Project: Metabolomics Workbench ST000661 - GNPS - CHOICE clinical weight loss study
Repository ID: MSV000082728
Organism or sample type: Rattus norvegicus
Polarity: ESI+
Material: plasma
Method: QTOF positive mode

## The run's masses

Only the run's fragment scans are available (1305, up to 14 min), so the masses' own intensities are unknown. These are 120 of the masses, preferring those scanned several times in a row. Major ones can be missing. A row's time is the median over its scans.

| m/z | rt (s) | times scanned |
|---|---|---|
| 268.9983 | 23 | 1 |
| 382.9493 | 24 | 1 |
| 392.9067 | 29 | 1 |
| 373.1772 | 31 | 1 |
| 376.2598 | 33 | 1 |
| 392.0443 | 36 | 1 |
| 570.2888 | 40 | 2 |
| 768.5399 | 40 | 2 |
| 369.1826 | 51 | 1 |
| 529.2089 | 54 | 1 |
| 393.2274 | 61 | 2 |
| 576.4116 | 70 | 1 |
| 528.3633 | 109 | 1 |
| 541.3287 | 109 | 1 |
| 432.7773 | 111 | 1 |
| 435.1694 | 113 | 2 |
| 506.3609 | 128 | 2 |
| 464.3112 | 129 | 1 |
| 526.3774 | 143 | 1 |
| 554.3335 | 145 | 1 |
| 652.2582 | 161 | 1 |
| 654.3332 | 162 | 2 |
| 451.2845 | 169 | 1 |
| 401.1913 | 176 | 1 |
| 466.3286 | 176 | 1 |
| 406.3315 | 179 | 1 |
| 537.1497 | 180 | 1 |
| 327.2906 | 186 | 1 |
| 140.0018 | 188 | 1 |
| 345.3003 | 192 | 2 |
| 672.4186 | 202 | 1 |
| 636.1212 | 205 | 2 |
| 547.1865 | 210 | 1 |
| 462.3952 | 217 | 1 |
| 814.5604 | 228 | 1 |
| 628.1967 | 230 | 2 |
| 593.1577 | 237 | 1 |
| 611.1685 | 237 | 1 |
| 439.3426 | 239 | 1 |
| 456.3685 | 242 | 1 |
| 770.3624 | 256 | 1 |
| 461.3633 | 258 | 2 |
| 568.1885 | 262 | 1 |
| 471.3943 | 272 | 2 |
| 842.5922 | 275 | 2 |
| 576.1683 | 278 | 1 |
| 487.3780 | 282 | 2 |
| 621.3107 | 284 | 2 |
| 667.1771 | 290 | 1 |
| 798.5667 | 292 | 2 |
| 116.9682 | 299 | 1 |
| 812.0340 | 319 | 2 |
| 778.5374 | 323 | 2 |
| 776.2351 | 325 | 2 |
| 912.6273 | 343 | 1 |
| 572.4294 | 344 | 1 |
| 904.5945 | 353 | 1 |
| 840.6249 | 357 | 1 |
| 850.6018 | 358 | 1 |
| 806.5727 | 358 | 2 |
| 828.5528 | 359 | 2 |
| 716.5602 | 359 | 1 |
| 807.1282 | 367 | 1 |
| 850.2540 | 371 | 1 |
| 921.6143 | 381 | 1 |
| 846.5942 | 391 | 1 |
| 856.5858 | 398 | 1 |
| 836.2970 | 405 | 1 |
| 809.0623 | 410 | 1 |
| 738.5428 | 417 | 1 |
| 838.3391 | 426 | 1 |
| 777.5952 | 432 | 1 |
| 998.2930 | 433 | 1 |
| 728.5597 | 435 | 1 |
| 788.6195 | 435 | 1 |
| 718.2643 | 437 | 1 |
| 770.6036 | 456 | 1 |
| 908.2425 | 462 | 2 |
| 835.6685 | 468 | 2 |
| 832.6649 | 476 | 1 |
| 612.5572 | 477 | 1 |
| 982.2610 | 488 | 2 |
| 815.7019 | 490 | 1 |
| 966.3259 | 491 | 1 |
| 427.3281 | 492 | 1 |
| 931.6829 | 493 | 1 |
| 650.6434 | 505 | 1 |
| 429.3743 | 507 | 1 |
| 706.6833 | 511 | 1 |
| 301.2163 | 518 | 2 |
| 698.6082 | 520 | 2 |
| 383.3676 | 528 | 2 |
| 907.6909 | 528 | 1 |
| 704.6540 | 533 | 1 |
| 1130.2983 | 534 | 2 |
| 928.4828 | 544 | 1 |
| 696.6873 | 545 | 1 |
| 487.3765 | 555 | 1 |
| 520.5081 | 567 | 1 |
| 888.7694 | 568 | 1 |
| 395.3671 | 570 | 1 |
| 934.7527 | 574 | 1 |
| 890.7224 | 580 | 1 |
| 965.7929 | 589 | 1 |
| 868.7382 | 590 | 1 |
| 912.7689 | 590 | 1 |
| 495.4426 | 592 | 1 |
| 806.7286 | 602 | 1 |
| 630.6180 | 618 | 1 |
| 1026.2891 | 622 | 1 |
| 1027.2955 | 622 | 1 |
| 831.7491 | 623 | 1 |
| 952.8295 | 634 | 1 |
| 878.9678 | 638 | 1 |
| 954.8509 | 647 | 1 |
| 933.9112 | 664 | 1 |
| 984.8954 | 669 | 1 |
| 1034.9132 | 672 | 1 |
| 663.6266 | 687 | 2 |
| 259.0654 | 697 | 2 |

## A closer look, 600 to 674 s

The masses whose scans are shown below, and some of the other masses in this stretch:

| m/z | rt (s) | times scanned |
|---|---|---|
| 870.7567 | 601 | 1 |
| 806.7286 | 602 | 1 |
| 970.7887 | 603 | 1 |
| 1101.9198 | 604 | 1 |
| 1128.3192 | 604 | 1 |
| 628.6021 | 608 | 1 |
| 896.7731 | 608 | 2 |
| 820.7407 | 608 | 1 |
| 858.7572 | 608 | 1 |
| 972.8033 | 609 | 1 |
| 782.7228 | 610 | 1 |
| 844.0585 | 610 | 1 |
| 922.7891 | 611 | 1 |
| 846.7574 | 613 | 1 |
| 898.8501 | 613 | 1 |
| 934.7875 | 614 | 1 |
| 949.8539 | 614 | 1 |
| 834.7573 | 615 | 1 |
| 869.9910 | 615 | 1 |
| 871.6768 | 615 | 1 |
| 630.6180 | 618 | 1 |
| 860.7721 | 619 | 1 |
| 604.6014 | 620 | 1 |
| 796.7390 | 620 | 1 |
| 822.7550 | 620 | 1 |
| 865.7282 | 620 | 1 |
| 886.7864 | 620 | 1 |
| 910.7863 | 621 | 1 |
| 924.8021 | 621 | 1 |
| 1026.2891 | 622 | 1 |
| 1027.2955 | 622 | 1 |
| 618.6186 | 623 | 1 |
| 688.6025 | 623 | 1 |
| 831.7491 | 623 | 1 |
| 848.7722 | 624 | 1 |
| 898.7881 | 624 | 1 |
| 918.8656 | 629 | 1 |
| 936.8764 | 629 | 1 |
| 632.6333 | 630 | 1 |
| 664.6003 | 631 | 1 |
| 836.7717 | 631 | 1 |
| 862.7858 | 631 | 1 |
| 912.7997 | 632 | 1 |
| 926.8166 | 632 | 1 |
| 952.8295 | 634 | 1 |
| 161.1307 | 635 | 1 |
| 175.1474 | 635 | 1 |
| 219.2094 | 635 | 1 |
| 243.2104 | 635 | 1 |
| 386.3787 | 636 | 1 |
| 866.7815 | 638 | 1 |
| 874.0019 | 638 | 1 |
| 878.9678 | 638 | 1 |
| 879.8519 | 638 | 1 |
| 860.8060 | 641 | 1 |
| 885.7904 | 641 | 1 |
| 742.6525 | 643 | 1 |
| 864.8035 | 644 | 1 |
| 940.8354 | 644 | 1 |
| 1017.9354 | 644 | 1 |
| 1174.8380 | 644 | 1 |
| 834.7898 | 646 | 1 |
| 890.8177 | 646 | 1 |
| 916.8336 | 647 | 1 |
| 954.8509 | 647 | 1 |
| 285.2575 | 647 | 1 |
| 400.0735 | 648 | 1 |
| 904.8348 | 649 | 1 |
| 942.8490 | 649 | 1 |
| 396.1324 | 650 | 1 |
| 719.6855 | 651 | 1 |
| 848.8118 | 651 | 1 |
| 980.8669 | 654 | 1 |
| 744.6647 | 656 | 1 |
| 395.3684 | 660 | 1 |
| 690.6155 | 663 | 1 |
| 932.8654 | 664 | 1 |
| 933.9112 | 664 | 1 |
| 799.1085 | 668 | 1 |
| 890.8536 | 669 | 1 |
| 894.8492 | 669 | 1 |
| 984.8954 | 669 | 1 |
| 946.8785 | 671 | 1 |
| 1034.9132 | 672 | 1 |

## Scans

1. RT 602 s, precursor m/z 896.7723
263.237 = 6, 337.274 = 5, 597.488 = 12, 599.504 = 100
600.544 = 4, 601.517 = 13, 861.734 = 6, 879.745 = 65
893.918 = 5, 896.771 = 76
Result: Level 3: TG 54:6 | C57H98O6 | [M+NH4]+.
Assigned peaks: 263.237 C18H31O+; 337.274 C21H37O3+; 597.488 C39H65O4+; 599.504 C39H67O4+; 601.517 C39H69O4+; 861.734 C57H97O5+ (H2O + NH3 lost); 879.745 C57H99O6+ (NH3 lost); 896.771 precursor

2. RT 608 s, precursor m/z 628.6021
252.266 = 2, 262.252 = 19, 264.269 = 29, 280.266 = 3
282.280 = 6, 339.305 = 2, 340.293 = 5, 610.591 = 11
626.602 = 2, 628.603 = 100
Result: Level 3: Cer 42:3;O2 | C42H79NO3 | [M+H-H2O]+.
Assigned peaks: 262.252 C18H32N+; 264.269 C18H34N+; 282.280 C18H36NO+; 339.305 C25H39+; 610.591 C42H76NO+ (H2O lost); 628.603 precursor

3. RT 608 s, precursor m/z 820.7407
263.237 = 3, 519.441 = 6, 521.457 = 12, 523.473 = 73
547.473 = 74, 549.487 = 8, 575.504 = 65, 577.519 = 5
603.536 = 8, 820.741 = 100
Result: Lipid: TG 48:2 (C51H94O6, [M+NH4]+).
Assigned peaks: 519.441 C33H59O4+; 521.457 C33H61O4+; 523.473 C33H63O4+; 547.473 C35H63O4+; 549.487 C35H65O4+; 575.504 C37H67O4+; 577.519 C37H69O4+; 603.536 C39H71O4+; 820.741 precursor

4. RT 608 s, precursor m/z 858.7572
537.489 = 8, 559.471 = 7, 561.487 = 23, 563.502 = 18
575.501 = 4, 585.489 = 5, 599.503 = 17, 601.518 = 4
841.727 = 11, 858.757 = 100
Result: [M+NH4]+ of TG 51:4, C54H96O6 (rule-based lipid annotation). Sum composition; the individual chains are not resolved.
Assigned peaks: 537.489 C34H65O4+; 559.471 C36H63O4+; 561.487 C36H65O4+; 563.502 C36H67O4+; 575.501 C37H67O4+; 585.489 C38H65O4+; 599.503 C39H67O4+; 601.518 C39H69O4+; 841.727 C54H97O6+ (NH3 lost); 858.757 precursor

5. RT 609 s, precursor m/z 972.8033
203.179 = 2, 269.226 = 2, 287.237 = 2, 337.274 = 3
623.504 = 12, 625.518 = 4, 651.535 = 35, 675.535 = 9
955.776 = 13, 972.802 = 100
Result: Lipid: TG 60:10 (C63H102O6, [M+NH4]+). Only the total of carbons and double bonds is known.
Assigned peaks: 203.179 C15H23+; 269.226 C20H29+; 287.237 C20H31O+; 337.274 C21H37O3+; 623.504 C41H67O4+; 625.518 C41H69O4+; 651.535 C43H71O4+; 675.535 C45H71O4+; 955.776 C63H103O6+ (NH3 lost); 972.802 precursor

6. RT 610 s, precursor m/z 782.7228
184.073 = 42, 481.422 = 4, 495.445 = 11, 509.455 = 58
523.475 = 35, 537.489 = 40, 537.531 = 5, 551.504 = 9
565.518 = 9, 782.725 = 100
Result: triacylglycerol; TG 45:0; C48H92O6; [M+NH4]+. Sum composition; the individual chains are not resolved.
Assigned peaks: 509.455 C32H61O4+; 523.475 C33H63O4+; 537.489 C34H65O4+; 551.504 C35H67O4+; 565.518 C36H69O4+; 782.725 precursor

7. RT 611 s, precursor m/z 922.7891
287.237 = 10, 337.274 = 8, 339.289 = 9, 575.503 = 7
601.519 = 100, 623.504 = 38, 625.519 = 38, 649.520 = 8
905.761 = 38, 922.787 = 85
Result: [M+NH4]+ of TG 56:7, C59H100O6 (rule-based lipid annotation).
Assigned peaks: 287.237 C20H31O+; 337.274 C21H37O3+; 339.289 C21H39O3+; 575.503 C37H67O4+; 601.519 C39H69O4+; 623.504 C41H67O4+; 625.519 C41H69O4+; 649.520 C43H69O4+; 905.761 C59H101O6+ (NH3 lost); 922.787 precursor

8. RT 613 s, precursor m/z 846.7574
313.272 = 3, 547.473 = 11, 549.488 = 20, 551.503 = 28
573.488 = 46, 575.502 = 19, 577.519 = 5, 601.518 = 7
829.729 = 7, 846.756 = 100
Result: triacylglycerol; TG 50:3; C53H96O6; [M+NH4]+.
Assigned peaks: 547.473 C35H63O4+; 549.488 C35H65O4+; 551.503 C35H67O4+; 573.488 C37H65O4+; 575.502 C37H67O4+; 577.519 C37H69O4+; 601.518 C39H69O4+; 829.729 C53H97O6+ (NH3 lost); 846.756 precursor

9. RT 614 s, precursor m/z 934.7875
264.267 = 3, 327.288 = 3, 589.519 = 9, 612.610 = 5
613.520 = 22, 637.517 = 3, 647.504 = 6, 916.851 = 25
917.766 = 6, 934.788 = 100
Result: Lipid: TG 57:8 (C60H100O6, [M+NH4]+).
Assigned peaks: 327.288 C20H39O3+; 589.519 C38H69O4+; 612.610 C42H78NO+; 613.520 C40H69O4+; 637.517 C42H69O4+; 647.504 C43H67O4+; 917.766 C60H101O6+ (NH3 lost); 934.788 precursor

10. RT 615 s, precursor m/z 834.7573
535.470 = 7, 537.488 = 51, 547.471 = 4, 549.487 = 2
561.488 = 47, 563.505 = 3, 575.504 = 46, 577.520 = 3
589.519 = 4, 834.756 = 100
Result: Lipid: TG 49:2 (C52H96O6, [M+NH4]+).
Assigned peaks: 535.470 C34H63O4+; 537.488 C34H65O4+; 547.471 C35H63O4+; 561.488 C36H65O4+; 563.505 C36H67O4+; 575.504 C37H67O4+; 577.520 C37H69O4+; 589.519 C38H69O4+; 834.756 precursor

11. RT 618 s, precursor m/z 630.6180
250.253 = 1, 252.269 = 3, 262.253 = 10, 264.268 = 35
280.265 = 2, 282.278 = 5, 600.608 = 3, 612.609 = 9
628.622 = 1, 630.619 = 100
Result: [M+H-H2O]+ of Cer 18:1;O2/24:1, C42H81NO3 (rule-based lipid annotation).
Assigned peaks: 252.269 C17H34N+; 262.253 C18H32N+; 264.268 C18H34N+; 280.265 C18H34NO+; 282.278 C18H36NO+; 600.608 C41H78NO+ (CH2O lost); 612.609 C42H78NO+ (H2O lost); 630.619 precursor

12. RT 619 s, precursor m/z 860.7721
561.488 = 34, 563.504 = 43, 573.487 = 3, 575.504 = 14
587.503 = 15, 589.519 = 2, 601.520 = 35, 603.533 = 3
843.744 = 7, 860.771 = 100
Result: Lipid: TG 51:3 (C54H98O6, [M+NH4]+).
Assigned peaks: 561.488 C36H65O4+; 563.504 C36H67O4+; 573.487 C37H65O4+; 575.504 C37H67O4+; 587.503 C38H67O4+; 589.519 C38H69O4+; 601.520 C39H69O4+; 603.533 C39H71O4+; 843.744 C54H99O6+ (NH3 lost); 860.771 precursor

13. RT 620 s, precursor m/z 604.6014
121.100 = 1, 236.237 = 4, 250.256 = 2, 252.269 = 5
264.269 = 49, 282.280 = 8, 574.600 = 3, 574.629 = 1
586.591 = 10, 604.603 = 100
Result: Lipid: Cer 18:1;O2/22:0 (C40H79NO3, [M+H-H2O]+).
Assigned peaks: 236.237 C16H30N+; 252.269 C17H34N+; 264.269 C18H34N+; 282.280 C18H36NO+; 586.591 C40H76NO+ (H2O lost); 604.603 precursor

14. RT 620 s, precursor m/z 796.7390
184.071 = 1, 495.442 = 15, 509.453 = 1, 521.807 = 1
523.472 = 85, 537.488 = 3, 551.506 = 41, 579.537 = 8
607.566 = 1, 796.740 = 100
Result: Lipid: TG 46:0 (C49H94O6, [M+NH4]+).
Assigned peaks: 495.442 C31H59O4+; 523.472 C33H63O4+; 551.506 C35H67O4+; 579.537 C37H71O4+; 796.740 precursor

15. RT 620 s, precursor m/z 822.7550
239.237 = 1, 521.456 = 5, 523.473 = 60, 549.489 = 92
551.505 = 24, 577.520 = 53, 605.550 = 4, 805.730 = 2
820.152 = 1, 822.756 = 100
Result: Level 3: TG 48:1 | C51H96O6 | [M+NH4]+. Only the total of carbons and double bonds is known.
Assigned peaks: 521.456 C33H61O4+; 523.473 C33H63O4+; 549.489 C35H65O4+; 551.505 C35H67O4+; 577.520 C37H69O4+; 605.550 C39H73O4+; 822.756 precursor

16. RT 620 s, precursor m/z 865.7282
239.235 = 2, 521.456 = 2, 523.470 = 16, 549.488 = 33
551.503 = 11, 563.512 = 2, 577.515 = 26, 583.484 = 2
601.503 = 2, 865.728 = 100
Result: Appears at about the same time as scan 12, and the two masses fit one molecule, C54H98O6, as [M+NH4]+ there and [M+Na]+ here. That would make the ion C54H98NaO6+.
Assigned peaks: 577.515 C35H70NaO4+; 865.728 precursor

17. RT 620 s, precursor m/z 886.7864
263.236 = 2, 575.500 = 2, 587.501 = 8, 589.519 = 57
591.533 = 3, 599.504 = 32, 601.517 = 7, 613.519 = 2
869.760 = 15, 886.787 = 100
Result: Lipid: TG 53:4 (C56H100O6, [M+NH4]+).
Assigned peaks: 587.501 C38H67O4+; 589.519 C38H69O4+; 591.533 C38H71O4+; 599.504 C39H67O4+; 601.517 C39H69O4+; 869.760 C56H101O6+ (NH3 lost); 886.787 precursor

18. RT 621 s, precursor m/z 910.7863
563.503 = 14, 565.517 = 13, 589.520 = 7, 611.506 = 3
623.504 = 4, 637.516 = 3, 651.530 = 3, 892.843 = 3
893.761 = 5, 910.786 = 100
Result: [M+NH4]+ of TG 55:6, C58H100O6 (rule-based lipid annotation). Sum composition; the individual chains are not resolved.
Assigned peaks: 563.503 C36H67O4+; 565.517 C36H69O4+; 589.520 C38H69O4+; 611.506 C40H67O4+; 623.504 C41H67O4+; 637.516 C42H69O4+; 893.761 C58H101O6+ (NH3 lost); 910.786 precursor

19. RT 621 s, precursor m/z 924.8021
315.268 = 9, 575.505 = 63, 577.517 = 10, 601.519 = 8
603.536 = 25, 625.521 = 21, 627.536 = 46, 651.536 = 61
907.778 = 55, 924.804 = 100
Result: Level 3: TG 56:6 | C59H102O6 | [M+NH4]+. Sum composition; the individual chains are not resolved.
Assigned peaks: 315.268 C22H35O+; 575.505 C37H67O4+; 577.517 C37H69O4+; 601.519 C39H69O4+; 603.536 C39H71O4+; 625.521 C41H69O4+; 627.536 C41H71O4+; 651.536 C43H71O4+; 907.778 C59H103O6+ (NH3 lost); 924.804 precursor

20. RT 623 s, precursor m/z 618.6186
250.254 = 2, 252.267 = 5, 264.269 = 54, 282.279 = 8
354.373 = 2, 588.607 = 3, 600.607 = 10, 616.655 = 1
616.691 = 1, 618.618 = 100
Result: Lipid: Cer 18:1;O2/23:0 (C41H81NO3, [M+H-H2O]+).
Assigned peaks: 250.254 C17H32N+; 252.267 C17H34N+; 264.269 C18H34N+; 282.279 C18H36NO+; 588.607 C40H78NO+ (CH2O lost); 600.607 C41H78NO+ (H2O lost); 618.618 precursor

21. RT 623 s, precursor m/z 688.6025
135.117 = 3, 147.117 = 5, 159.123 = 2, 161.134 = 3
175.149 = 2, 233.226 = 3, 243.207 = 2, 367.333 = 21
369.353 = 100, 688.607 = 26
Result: Level 3: CE 20:5 | C47H74O2 | [M+NH4]+. Double-bond position and branching are not determined.
Assigned peaks: 147.117 C11H15+; 369.353 C27H45+; 688.607 precursor

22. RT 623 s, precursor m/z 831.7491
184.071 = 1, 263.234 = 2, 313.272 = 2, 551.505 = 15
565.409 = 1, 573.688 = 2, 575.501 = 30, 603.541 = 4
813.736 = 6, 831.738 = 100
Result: Likely formula C53H98O6 ([M+H]+, ion C53H99O6+). (p = 0.94). Likely class: Glycerolipids.
Assigned peaks: 313.272 C19H37O3+; 551.505 C35H67O4+; 575.501 C37H67O4+; 813.736 C53H97O5+ (H2O lost); 831.738 precursor

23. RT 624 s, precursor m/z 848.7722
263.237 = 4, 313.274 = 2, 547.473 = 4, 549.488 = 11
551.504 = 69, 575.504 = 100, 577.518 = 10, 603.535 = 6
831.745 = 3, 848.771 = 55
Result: Comes out with scan 22, and the two masses fit one molecule, C53H98O6, as [M+H]+ there and [M+NH4]+ here. Lipid: TG 50:2 (C53H98O6, [M+NH4]+). Only the total of carbons and double bonds is known.
Assigned peaks: 547.473 C35H63O4+; 549.488 C35H65O4+; 551.504 C35H67O4+; 575.504 C37H67O4+; 577.518 C37H69O4+; 603.535 C39H71O4+; 848.771 precursor

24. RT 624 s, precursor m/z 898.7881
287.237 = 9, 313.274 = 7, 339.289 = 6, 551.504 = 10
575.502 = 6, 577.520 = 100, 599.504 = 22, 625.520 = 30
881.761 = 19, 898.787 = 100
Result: Level 3: TG 54:5 | C57H100O6 | [M+NH4]+.
Assigned peaks: 287.237 C20H31O+; 313.274 C19H37O3+; 339.289 C21H39O3+; 551.504 C35H67O4+; 575.502 C37H67O4+; 577.520 C37H69O4+; 599.504 C39H67O4+; 625.520 C41H69O4+; 881.761 C57H101O6+ (NH3 lost); 898.787 precursor

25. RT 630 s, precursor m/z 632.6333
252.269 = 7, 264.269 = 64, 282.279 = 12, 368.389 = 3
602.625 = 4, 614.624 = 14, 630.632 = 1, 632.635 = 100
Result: Ion formula C42H82NO2+; adduct and structure open. (p = 1.00). Likely class: Sphingolipids.
Assigned peaks: 252.269 C17H34N+; 264.269 C18H34N+; 282.279 C18H36NO+; 368.389 C24H50NO+; 602.625 C41H80NO+ (CH2O lost); 614.624 C42H80NO+ (H2O lost)

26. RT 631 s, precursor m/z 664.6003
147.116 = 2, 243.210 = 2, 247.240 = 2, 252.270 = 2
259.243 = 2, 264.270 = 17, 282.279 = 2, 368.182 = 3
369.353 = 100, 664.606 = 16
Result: [M+NH4]+ of CE 18:3, C45H74O2 (rule-based lipid annotation).
Assigned peaks: 264.270 C18H34N+; 369.353 C27H45+; 664.606 precursor

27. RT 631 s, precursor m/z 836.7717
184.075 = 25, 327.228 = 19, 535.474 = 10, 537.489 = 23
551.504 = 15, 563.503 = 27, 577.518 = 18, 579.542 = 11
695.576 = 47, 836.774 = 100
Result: The ion is best explained as C52H102NO6+.
Assigned peaks: 184.075 C12H10NO+; 535.474 C34H63O4+; 537.489 C34H65O4+; 551.504 C35H67O4+; 563.503 C36H67O4+; 577.518 C37H69O4+; 836.774 precursor

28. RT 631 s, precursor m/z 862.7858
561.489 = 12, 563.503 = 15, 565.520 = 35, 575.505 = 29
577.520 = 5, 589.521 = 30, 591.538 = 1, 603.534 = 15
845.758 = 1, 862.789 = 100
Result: [M+NH4]+ of TG 51:2, C54H100O6 (rule-based lipid annotation).
Assigned peaks: 561.489 C36H65O4+; 563.503 C36H67O4+; 565.520 C36H69O4+; 575.505 C37H67O4+; 577.520 C37H69O4+; 589.521 C38H69O4+; 603.534 C39H71O4+; 862.789 precursor

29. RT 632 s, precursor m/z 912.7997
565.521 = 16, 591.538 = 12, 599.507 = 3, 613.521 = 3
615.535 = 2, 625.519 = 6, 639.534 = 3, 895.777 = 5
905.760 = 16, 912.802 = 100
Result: Lipid: TG 55:5 (C58H102O6, [M+NH4]+).
Assigned peaks: 565.521 C36H69O4+; 591.538 C38H71O4+; 599.507 C39H67O4+; 613.521 C40H69O4+; 615.535 C40H71O4+; 625.519 C41H69O4+; 639.534 C42H71O4+; 895.777 C58H103O6+ (NH3 lost); 912.802 precursor

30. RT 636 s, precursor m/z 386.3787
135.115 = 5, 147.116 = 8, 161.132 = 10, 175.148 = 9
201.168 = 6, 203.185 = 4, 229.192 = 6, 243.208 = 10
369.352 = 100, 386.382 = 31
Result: Ion formula C27H48N+; adduct and structure open. (p = 1.00). Likely class: Steroids and steroid derivatives.
Assigned peaks: 147.116 C11H15+; 161.132 C12H17+; 175.148 C13H19+; 369.352 C27H45+ (NH3 lost); 386.382 precursor

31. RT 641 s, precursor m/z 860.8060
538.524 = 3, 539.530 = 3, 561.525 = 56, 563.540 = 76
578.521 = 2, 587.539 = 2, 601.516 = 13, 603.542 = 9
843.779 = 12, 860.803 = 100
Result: Likely formula C55H102O5 ([M+NH4]+, ion C55H106NO5+). (p = 0.95). Likely class: Glycerolipids.
Assigned peaks: 561.525 C37H69O3+; 563.540 C37H71O3+; 843.779 C55H103O5+ (NH3 lost); 860.803 precursor

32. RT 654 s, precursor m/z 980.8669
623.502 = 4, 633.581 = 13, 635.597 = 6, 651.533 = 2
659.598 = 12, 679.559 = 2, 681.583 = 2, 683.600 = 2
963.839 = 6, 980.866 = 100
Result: Level 3: TG 60:6 | C63H110O6 | [M+NH4]+.
Assigned peaks: 623.502 C41H67O4+; 633.581 C41H77O4+; 635.597 C41H79O4+; 651.533 C43H71O4+; 659.598 C43H79O4+; 681.583 C45H77O4+; 683.600 C45H79O4+; 963.839 C63H111O6+ (NH3 lost); 980.866 precursor

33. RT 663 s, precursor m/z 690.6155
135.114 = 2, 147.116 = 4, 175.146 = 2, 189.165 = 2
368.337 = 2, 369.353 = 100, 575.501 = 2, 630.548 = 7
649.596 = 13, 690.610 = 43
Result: [M+NH4]+ of CE 20:4, C47H76O2 (rule-based lipid annotation).
Assigned peaks: 147.116 C11H15+; 369.353 C27H45+; 649.596 C45H77O2+ (C2H3N lost)

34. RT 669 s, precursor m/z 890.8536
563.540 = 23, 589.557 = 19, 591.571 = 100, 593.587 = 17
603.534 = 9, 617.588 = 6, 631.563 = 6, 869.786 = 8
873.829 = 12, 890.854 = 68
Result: Best ion formula, uncertain: C57H112NO5+.
Assigned peaks: 563.540 C37H71O3+; 589.557 C39H73O3+; 591.571 C39H75O3+; 593.587 C39H77O3+; 617.588 C41H77O3+; 873.829 C57H109O5+ (NH3 lost); 890.854 precursor

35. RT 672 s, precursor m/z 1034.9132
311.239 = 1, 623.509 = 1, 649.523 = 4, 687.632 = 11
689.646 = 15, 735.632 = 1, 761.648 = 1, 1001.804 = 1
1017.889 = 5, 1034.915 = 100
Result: Ion formula C67H120NO6+; adduct and structure open. (p = 0.91). Likely class: Glycerolipids.
Assigned peaks: 311.239 C22H31O+; 649.523 C43H69O4+; 689.646 C45H85O4+; 735.632 C49H83O4+; 761.648 C51H85O4+; 1017.889 C67H117O6+ (NH3 lost); 1034.915 precursor

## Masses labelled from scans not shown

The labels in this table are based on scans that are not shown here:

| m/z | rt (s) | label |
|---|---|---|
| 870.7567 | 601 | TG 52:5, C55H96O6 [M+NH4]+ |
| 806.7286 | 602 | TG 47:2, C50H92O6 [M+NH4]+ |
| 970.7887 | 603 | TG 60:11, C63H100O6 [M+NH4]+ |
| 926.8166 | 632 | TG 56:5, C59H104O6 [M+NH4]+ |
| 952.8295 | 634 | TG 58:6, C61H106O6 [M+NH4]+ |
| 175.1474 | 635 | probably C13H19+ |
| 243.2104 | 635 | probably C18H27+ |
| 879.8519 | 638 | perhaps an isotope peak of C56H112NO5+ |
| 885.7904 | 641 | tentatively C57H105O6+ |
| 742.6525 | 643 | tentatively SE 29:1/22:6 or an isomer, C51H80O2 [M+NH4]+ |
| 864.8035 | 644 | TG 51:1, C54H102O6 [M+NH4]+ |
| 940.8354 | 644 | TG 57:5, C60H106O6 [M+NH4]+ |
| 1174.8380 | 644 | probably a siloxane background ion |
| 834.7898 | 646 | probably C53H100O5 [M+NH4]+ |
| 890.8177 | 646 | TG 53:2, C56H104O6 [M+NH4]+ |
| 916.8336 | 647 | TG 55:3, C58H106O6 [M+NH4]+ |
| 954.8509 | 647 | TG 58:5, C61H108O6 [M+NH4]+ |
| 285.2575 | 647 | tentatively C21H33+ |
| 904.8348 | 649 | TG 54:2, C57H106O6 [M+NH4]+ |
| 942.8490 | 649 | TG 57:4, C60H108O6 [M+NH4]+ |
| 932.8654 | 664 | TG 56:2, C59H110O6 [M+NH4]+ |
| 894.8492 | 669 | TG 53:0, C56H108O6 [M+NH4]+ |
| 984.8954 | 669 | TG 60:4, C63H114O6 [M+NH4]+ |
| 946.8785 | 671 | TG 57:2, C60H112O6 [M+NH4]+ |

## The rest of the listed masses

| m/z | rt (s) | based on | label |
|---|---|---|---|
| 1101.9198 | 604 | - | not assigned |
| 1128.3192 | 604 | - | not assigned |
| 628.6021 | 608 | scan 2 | Cer 42:3;O2, C42H79NO3 [M+H-H2O]+ |
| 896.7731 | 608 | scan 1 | TG 54:6, C57H98O6 [M+NH4]+ |
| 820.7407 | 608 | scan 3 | TG 48:2, C51H94O6 [M+NH4]+ |
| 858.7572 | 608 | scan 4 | TG 51:4, C54H96O6 [M+NH4]+ |
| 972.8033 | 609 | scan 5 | TG 60:10, C63H102O6 [M+NH4]+ |
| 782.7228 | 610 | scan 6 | TG 45:0, C48H92O6 [M+NH4]+ |
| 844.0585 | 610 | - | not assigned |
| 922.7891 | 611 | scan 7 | TG 56:7, C59H100O6 [M+NH4]+ |
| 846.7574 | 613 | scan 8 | TG 50:3, C53H96O6 [M+NH4]+ |
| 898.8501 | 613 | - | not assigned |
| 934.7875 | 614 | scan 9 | TG 57:8, C60H100O6 [M+NH4]+ |
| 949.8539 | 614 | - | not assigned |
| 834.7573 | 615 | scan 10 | TG 49:2, C52H96O6 [M+NH4]+ |
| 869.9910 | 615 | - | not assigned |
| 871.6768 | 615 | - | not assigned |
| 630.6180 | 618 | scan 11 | Cer 18:1;O2/24:1, C42H81NO3 [M+H-H2O]+ |
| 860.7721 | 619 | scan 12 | TG 51:3, C54H98O6 [M+NH4]+ |
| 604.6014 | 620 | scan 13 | Cer 18:1;O2/22:0, C40H79NO3 [M+H-H2O]+ |
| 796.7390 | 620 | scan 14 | TG 46:0, C49H94O6 [M+NH4]+ |
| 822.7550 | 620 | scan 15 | TG 48:1, C51H96O6 [M+NH4]+ |
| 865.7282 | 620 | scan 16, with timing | probably [M+Na]+ of the molecule that gives 860.7721 (TG 51:3) |
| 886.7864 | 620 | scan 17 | TG 53:4, C56H100O6 [M+NH4]+ |
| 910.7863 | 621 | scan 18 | TG 55:6, C58H100O6 [M+NH4]+ |
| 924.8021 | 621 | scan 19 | TG 56:6, C59H102O6 [M+NH4]+ |
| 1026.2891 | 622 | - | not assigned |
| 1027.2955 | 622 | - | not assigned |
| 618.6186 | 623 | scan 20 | Cer 18:1;O2/23:0, C41H81NO3 [M+H-H2O]+ |
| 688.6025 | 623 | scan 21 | CE 20:5, C47H74O2 [M+NH4]+ |
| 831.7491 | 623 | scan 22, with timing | probably [M+H]+ of the molecule that gives 848.7722 (TG 50:2) |
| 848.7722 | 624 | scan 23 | TG 50:2, C53H98O6 [M+NH4]+ |
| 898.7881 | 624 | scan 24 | TG 54:5, C57H100O6 [M+NH4]+ |
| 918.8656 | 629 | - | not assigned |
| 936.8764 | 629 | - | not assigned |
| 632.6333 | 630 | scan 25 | C42H82NO2+ |
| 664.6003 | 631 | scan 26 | CE 18:3, C45H74O2 [M+NH4]+ |
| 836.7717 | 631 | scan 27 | C52H102NO6+ |
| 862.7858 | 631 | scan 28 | TG 51:2, C54H100O6 [M+NH4]+ |
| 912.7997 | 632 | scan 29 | TG 55:5, C58H102O6 [M+NH4]+ |
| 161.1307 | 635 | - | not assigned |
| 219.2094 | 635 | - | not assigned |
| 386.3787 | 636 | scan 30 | C27H48N+ |
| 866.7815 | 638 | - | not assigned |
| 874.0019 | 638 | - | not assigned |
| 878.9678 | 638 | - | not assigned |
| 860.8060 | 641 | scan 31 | probably C55H102O5 [M+NH4]+ |
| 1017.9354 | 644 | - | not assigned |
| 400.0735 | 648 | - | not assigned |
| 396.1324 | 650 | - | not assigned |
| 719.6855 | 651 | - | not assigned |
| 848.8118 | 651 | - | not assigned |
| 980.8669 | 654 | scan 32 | TG 60:6, C63H110O6 [M+NH4]+ |
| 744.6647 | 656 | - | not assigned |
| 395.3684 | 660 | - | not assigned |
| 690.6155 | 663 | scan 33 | CE 20:4, C47H76O2 [M+NH4]+ |
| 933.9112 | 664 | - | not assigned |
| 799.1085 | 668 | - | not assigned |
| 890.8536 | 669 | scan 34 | tentatively C57H112NO5+ |
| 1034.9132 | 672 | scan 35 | C67H120NO6+ |

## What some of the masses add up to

- At 619 s, 2 masses probably come from one molecule, TG 51:3 (C54H98O6): 860.7721 [M+NH4]+ and 865.7282 [M+Na]+.
- At 624 s, 2 masses probably come from one molecule, TG 50:2 (C53H98O6): 848.7722 [M+NH4]+ and 831.7491 [M+H]+.